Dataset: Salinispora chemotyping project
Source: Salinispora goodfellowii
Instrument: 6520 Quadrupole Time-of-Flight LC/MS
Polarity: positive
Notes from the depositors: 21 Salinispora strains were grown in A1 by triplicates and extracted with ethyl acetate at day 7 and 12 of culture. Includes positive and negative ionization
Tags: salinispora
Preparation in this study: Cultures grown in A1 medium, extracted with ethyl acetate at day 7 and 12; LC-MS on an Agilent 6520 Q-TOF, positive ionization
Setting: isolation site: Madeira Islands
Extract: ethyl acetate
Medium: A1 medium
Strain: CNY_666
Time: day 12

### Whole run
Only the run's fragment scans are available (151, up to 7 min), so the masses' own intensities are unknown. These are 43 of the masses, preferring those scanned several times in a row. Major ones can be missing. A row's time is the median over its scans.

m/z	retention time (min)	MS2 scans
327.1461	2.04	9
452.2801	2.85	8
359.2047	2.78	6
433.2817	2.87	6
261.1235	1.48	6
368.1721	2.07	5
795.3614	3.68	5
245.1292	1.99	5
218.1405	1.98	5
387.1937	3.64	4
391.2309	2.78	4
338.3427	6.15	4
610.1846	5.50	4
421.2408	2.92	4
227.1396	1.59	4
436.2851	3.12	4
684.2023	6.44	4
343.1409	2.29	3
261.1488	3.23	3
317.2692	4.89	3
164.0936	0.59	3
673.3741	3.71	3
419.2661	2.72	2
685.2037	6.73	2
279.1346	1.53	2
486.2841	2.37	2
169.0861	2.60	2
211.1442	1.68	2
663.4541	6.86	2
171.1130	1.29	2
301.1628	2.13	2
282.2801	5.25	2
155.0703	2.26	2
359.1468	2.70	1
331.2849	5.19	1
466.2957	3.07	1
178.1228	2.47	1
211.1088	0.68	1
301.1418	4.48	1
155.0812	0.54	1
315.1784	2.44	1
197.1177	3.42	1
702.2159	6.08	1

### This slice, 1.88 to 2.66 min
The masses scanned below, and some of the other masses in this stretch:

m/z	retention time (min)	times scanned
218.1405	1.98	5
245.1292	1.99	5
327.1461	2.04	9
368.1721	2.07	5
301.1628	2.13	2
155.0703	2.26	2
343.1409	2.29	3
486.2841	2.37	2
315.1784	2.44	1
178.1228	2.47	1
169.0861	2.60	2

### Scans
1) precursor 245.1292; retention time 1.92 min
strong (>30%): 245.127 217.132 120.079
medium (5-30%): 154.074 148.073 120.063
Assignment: Composition C14H17N2O2+; not identified further.

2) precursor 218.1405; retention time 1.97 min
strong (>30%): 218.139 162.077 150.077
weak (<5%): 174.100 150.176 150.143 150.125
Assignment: Likely formula C11H15N5 ([M+H]+, ion C11H16N5+).
Assigned peaks: 150.077 C6H8N5+ loss of C5H8; 162.077 C7H8N5+ loss of C4H8; 218.139 C11H16N5+ (precursor)
Ranked candidates for C11H15N5 [M+H]+: 0.38 9-methyl-N-(3-methylbut-2-enyl)purin-6-amine, CC(C)=CCNc1ncnc2c1ncn2C; 0.17 CC(C)=CCNc1ncnc2c1cnn2C; 0.04 N-methyl-N-(3-methylbut-2-enyl)-7H-purin-6-amine, CC(C)=CCN(C)c1ncnc2nc[nH]c12; 0.03 7-methyl-N-(3-methylbut-2-enyl)purin-6-amine, CC(C)=CCNc1ncnc2ncn(C)c12; 0.38 not listed

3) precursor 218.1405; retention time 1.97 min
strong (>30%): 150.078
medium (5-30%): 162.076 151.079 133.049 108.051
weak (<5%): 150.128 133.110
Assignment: Likely formula C11H15N5 ([M+H]+, ion C11H16N5+). This scan alone may not settle the call.
Assigned peaks: 150.078 C6H8N5+ loss of C5H8
Ranked candidates for C11H15N5 [M+H]+: 0.34 9-methyl-N-(3-methylbut-2-enyl)purin-6-amine, CC(C)=CCNc1ncnc2c1ncn2C; 0.16 CC(C)=CCNc1ncnc2c1cnn2C; 0.03 N-methyl-N-(3-methylbut-2-enyl)-7H-purin-6-amine, CC(C)=CCN(C)c1ncnc2nc[nH]c12; 0.03 7-methyl-N-(3-methylbut-2-enyl)purin-6-amine, CC(C)=CCNc1ncnc2ncn(C)c12; 0.44 not listed

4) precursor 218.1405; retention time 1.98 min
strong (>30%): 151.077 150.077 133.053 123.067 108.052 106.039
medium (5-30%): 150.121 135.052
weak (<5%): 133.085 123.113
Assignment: Composition C11H16N5+; not identified further. This scan alone may not settle the call. Much of the strong signal is not assigned to this ion.

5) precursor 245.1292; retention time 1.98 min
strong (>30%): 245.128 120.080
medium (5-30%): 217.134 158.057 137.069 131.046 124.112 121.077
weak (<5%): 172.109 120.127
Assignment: [M+H]+ of C14H16N2O2; probably cyclo(L-Phe-D-Pro), O=C1NC(Cc2ccccc2)C(=O)N2CCCC12 or a near isomer. Likely class: Carboxylic acids and derivatives.
Assigned peaks: 120.080 C8H10N+; 121.077 C7H9N2+; 124.112 C8H14N+; 217.134 C13H17N2O+ loss of CO; 245.128 C14H17N2O2+ (precursor)

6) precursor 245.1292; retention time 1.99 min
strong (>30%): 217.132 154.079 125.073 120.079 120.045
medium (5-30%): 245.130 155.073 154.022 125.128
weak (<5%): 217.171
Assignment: Composition C14H17N2O2+; not identified further. This scan alone may not settle the call.

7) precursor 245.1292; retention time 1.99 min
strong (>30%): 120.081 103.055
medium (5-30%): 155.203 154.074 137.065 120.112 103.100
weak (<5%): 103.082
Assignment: Composition C14H17N2O2+; not identified further.
Assigned peaks: 103.055 C8H7+; 120.081 C8H10N+; 154.074 C7H10N2O2+•

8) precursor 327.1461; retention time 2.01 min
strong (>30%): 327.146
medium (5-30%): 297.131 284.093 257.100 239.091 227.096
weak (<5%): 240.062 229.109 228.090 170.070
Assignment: Best ion formula, uncertain: C17H19N4O3+.

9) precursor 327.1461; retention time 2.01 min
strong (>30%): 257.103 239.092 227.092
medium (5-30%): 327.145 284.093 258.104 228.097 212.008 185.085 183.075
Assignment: Best ion formula, uncertain: C17H19N4O3+.
Assigned peaks: 227.092 C12H11N4O+; 239.092 C13H11N4O+ loss of C4H8O2; 257.103 C13H13N4O2+ loss of C4H6O; 327.145 C17H19N4O3+ (precursor)
Ranked candidates for C17H18N4O3 [M+H]+: 0.13 Neolymphostinol A, CC(C)C(=O)Nc1cc(=N)c2ncc3cc(C(=O)CCO)[nH]c1c32; 0.09 CCCC(=O)Nc1cc(N)c2c3c(cc(C(=O)CCO)nc13)C=N2; 0.78 not listed

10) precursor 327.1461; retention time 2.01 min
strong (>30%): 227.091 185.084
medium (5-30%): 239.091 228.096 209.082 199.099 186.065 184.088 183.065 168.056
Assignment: Best ion formula, uncertain: C17H19N4O3+. This scan alone may not settle the call.
Assigned peaks: 168.056 C10H6N3+; 183.065 C10H7N4+; 185.084 C12H11NO+•; 186.065 C10H8N3O+; 209.082 C12H9N4+; 227.091 C12H11N4O+; 239.091 C13H11N4O+ loss of C4H8O2
Ranked candidates for C17H18N4O3 [M+H]+: 0.08 Neolymphostinol A, CC(C)C(=O)Nc1cc(=N)c2ncc3cc(C(=O)CCO)[nH]c1c32; 0.05 CCCC(=O)Nc1cc(N)c2c3c(cc(C(=O)CCO)nc13)C=N2; 0.87 not listed

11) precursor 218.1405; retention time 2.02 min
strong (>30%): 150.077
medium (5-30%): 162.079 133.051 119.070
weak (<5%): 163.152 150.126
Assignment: Likely formula C11H15N5 ([M+H]+, ion C11H16N5+).
Assigned peaks: 133.051 C6H5N4+ loss of C5H11N; 150.077 C6H8N5+ loss of C5H8
Ranked candidates for C11H15N5 [M+H]+: 0.50 9-methyl-N-(3-methylbut-2-enyl)purin-6-amine, CC(C)=CCNc1ncnc2c1ncn2C; 0.07 CC(C)=CCNc1ncnc2c1cnn2C; 0.07 7-methyl-N-(3-methylbut-2-enyl)purin-6-amine, CC(C)=CCNc1ncnc2ncn(C)c12; 0.36 not listed

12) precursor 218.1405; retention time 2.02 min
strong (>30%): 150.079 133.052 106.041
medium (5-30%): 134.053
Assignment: Likely formula C11H15N5 ([M+H]+, ion C11H16N5+). Likely class: Imidazopyrimidines.
Assigned peaks: 106.041 C5H4N3+; 133.052 C6H5N4+ loss of C5H11N
Ranked candidates for C11H15N5 [M+H]+: 0.14 N6-Cyclopentyl-9-methyladenine, Cn1cnc2c(NC3CCCC3)ncnc21; 0.07 3-methyl-N-(3-methylbut-2-enyl)-7H-purin-6-imine, CC(C)=CCN=c1ncn(C)c2nc[nH]c12; 0.05 9-cyclopentyl-8-methylpurin-6-amine, Cc1nc2c(N)ncnc2n1C1CCCC1; 0.74 not listed

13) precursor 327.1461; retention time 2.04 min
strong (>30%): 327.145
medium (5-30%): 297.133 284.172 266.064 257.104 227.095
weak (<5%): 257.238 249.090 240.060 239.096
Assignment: Best ion formula, uncertain: C17H19N4O3+.
Assigned peaks: 227.095 C14H13NO2+•; 297.133 C16H17N4O2+ loss of CH2O; 327.145 C17H19N4O3+ (precursor)
Ranked candidates for C17H18N4O3 [M+H]+: 0.17 Neolymphostinol A, CC(C)C(=O)Nc1cc(=N)c2ncc3cc(C(=O)CCO)[nH]c1c32; 0.15 CCCC(=O)Nc1cc(N)c2c3c(cc(C(=O)CCO)nc13)C=N2; 0.07 CC(C)C(=O)Nc1cc(N)c2c3c(cc(C(=O)CCO)nc13)C=N2; 0.06 CCCC(=O)Nc1cc(=N)c2ncc3cc(C(=O)CCO)[nH]c1c32; 0.04 CC(C)C(=O)N=c1cc(N)c2ncc3cc(C(=O)CCO)[nH]c1c32; 0.51 not listed

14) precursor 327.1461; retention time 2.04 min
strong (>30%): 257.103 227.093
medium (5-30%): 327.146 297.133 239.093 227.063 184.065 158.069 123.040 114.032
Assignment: Best ion formula, uncertain: C17H19N4O3+.
Assigned peaks: 227.093 C12H11N4O+; 257.103 C13H13N4O2+ loss of C4H6O; 297.133 C16H17N4O2+ loss of CH2O; 327.146 C17H19N4O3+ (precursor)
Ranked candidates for C17H18N4O3 [M+H]+: 0.13 Neolymphostinol A, CC(C)C(=O)Nc1cc(=N)c2ncc3cc(C(=O)CCO)[nH]c1c32; 0.09 CCCC(=O)Nc1cc(N)c2c3c(cc(C(=O)CCO)nc13)C=N2; 0.78 not listed

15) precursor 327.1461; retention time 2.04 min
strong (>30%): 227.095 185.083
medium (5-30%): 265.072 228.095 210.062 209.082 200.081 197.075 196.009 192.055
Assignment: Best ion formula, uncertain: C17H19N4O3+. This scan alone may not settle the call.
Assigned peaks: 185.083 C10H9N4+; 200.081 C11H10N3O+; 209.082 C12H9N4+; 227.095 C14H13NO2+•; 265.072 C14H9N4O2+
Ranked candidates for C17H18N4O3 [M+H]+: 0.08 Neolymphostinol A, CC(C)C(=O)Nc1cc(=N)c2ncc3cc(C(=O)CCO)[nH]c1c32; 0.05 CCCC(=O)Nc1cc(N)c2c3c(cc(C(=O)CCO)nc13)C=N2; 0.87 not listed

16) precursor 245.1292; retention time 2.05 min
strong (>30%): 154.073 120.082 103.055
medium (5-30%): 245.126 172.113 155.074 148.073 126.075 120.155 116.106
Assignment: Composition C14H17N2O2+; not identified further. Likely class: Carboxylic acids and derivatives.
Assigned peaks: 103.055 C8H7+; 120.082 C8H10N+; 154.073 C7H10N2O2+•; 245.126 C14H17N2O2+ (precursor)

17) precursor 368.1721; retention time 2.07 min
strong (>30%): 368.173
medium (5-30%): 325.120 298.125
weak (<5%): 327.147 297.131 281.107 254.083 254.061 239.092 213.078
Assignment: Best ion formula, uncertain: C19H22N5O3+. This ion alone may not settle the call.

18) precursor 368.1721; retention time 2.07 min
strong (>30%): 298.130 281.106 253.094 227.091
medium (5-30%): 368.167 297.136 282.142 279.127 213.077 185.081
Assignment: Best ion formula, uncertain: C19H22N5O3+. This ion alone may not settle the call.
Assigned peaks: 185.081 C10H9N4+; 213.077 C11H9N4O+; 227.091 C12H11N4O+; 253.094 C13H11N5O+•; 298.130 C15H16N5O2+ loss of C4H6O; 368.167 C19H22N5O3+ (precursor)

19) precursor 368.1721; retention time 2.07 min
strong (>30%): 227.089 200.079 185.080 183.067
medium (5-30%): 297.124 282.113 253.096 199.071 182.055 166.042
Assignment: Best ion formula, uncertain: C19H22N5O3+. This ion alone may not settle the call.
Assigned peaks: 182.055 C7H8N3O3+; 183.067 C10H7N4+; 185.080 C7H11N3O3+•; 199.071 C6H9N5O3+•; 200.079 C6H10N5O3+; 253.096 C15H13N2O2+; 282.113 C17H16NO3+ loss of C2H6N4; 297.124 C17H17N2O3+ loss of C2H5N3

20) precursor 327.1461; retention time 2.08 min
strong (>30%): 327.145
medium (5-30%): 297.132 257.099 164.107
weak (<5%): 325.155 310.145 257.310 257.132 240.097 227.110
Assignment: Best ion formula, uncertain: C17H19N4O3+. This scan alone may not settle the call.
Assigned peaks: 164.107 C10H14NO+; 297.132 C16H17N4O2+ loss of CH2O; 327.145 C17H19N4O3+ (precursor)
Ranked candidates for C17H18N4O3 [M+H]+: 0.08 Neolymphostinol A, CC(C)C(=O)Nc1cc(=N)c2ncc3cc(C(=O)CCO)[nH]c1c32; 0.05 CCCC(=O)Nc1cc(N)c2c3c(cc(C(=O)CCO)nc13)C=N2; 0.87 not listed

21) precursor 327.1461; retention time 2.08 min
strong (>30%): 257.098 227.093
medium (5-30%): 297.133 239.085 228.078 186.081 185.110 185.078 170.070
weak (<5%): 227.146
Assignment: Best ion formula, uncertain: C17H19N4O3+.
Assigned peaks: 170.070 C10H8N3+; 185.078 C7H11N3O3+•; 227.093 C12H11N4O+; 297.133 C16H17N4O2+ loss of CH2O
Ranked candidates for C17H18N4O3 [M+H]+: 0.34 Neolymphostinol A, CC(C)C(=O)Nc1cc(=N)c2ncc3cc(C(=O)CCO)[nH]c1c32; 0.12 CCCC(=O)Nc1cc(N)c2c3c(cc(C(=O)CCO)nc13)C=N2; 0.05 CC(C)C(=O)Nc1cc(N)c2c3c(cc(C(=O)CCO)nc13)C=N2; 0.04 CCCC(=O)Nc1cc(=N)c2ncc3cc(C(=O)CCO)[nH]c1c32; 0.45 not listed

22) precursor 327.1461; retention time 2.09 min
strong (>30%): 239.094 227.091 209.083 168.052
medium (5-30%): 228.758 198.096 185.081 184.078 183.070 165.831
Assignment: Best ion formula, uncertain: C17H19N4O3+.
Assigned peaks: 168.052 C7H8N2O3+•; 185.081 C10H9N4+; 209.083 C14H11NO+•; 227.091 C12H11N4O+
Ranked candidates for C17H18N4O3 [M+H]+: 0.34 Neolymphostinol A, CC(C)C(=O)Nc1cc(=N)c2ncc3cc(C(=O)CCO)[nH]c1c32; 0.66 not listed

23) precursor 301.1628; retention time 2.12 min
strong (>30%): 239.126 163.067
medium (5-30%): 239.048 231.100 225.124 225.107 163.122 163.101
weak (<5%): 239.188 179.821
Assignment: Composition C11H21N6O4+; not identified further. This scan alone may not settle the call. Much of the strong signal is not assigned to this ion.

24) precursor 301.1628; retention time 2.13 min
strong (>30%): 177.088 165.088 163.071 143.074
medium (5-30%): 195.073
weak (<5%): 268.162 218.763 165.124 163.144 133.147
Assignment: Likely formula C11H20N6O4 ([M+H]+, ion C11H21N6O4+). This scan alone may not settle the call.
Assigned peaks: 163.071 C5H11N2O4+; 165.088 C6H9N6+; 177.088 C9H11N3O+•

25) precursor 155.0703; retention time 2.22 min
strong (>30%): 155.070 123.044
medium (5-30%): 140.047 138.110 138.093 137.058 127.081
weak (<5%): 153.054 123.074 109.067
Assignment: Likely formula C8H10O3 ([M+H]+, ion C8H11O3+).

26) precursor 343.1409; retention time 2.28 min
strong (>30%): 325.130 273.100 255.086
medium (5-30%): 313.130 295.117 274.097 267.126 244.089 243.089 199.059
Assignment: Best ion formula, uncertain: C17H19N4O4+. Likely class: Quinolines and derivatives.
Assigned peaks: 199.059 C7H9N3O4+•; 243.089 C14H13NO3+•; 255.086 C13H11N4O2+ loss of C4H8O2; 295.117 C16H15N4O2+ loss of CH4O2; 313.130 C16H17N4O3+ loss of CH2O; 325.130 C17H17N4O3+ loss of H2O
Ranked candidates for C17H18N4O4 [M+H]+: 0.11 CC(C)C(=O)Nc1c(O)c(=N)c2ncc3cc(C(=O)CCO)[nH]c1c32 (in silico); 0.03 CC(C)C(=O)Nc1cc(=N)c2ncc3cc(C(=O)C(O)CO)[nH]c1c32 (in silico); 0.86 not listed

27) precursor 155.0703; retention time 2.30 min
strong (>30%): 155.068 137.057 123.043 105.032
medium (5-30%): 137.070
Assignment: Likely formula C8H10O3 ([M+H]+, ion C8H11O3+).

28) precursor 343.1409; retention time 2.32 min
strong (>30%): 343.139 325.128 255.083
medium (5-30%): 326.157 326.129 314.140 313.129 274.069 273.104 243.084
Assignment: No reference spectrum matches. No formula scored well. Mass differences fit H2O to 325.128, CH2O to 313.129.

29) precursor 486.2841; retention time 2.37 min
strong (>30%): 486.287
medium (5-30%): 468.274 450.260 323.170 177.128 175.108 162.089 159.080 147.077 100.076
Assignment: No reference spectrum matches. Tentative formulas, best first: C26H41NNaO6+ 0.17. Mass differences fit 2 H2O to 450.260.

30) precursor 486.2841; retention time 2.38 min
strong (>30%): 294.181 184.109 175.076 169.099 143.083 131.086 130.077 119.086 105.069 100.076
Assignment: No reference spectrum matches. No formula scored well. Small ions: 131.086 C10H11+, 119.086 C9H11+, 105.069 C8H9+, 100.076 C5H10NO+.

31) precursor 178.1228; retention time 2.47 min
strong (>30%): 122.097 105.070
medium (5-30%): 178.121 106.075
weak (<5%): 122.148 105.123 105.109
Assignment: Likely N-Phenethylpropionamide, CCC(=O)NCCc1ccccc1 (C11H15NO, [M+H]+). Likely class: Benzene and substituted derivatives.
Assigned peaks: 105.070 C8H9+ from *CCc1ccccc1; 122.097 C8H12N+ from *NCCc1ccccc1; 178.121 C11H16NO+ (precursor)
Ranked candidates for C11H15NO [M+H]+: 0.76 N-Phenethylpropionamide, CCC(=O)NCCc1ccccc1; 0.24 not listed

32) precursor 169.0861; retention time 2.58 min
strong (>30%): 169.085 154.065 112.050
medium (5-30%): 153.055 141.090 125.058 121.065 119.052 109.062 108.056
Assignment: Likely formula C9H12O3 ([M+H]+, ion C9H13O3+).
Assigned peaks: 108.056 C7H8O+•; 121.065 C8H9O+ loss of CH4O2; 125.058 C7H9O2+ loss of C2H4O; 141.090 C8H13O2+ loss of CO; 153.055 C8H9O3+ loss of CH4; 169.085 C9H13O3+ (precursor)

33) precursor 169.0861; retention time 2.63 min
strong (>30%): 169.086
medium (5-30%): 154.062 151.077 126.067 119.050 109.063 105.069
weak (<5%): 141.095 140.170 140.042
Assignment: Likely formula C9H12O3 ([M+H]+, ion C9H13O3+).

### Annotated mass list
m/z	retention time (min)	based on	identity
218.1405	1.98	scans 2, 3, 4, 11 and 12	probably C11H15N5 [M+H]+
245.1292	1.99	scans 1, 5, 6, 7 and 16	likely cyclo(L-Phe-D-Pro) or an isomer, C14H16N2O2 [M+H]+
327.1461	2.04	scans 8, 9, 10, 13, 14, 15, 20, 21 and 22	tentatively C17H19N4O3+
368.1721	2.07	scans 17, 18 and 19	tentatively C19H22N5O3+
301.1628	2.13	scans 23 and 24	probably C11H20N6O4 [M+H]+
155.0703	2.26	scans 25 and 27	probably C8H10O3 [M+H]+
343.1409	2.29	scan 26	tentatively C17H19N4O4+
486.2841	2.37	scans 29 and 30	unassigned
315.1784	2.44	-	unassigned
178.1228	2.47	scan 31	likely N-Phenethylpropionamide, C11H15NO [M+H]+
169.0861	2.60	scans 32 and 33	probably C9H12O3 [M+H]+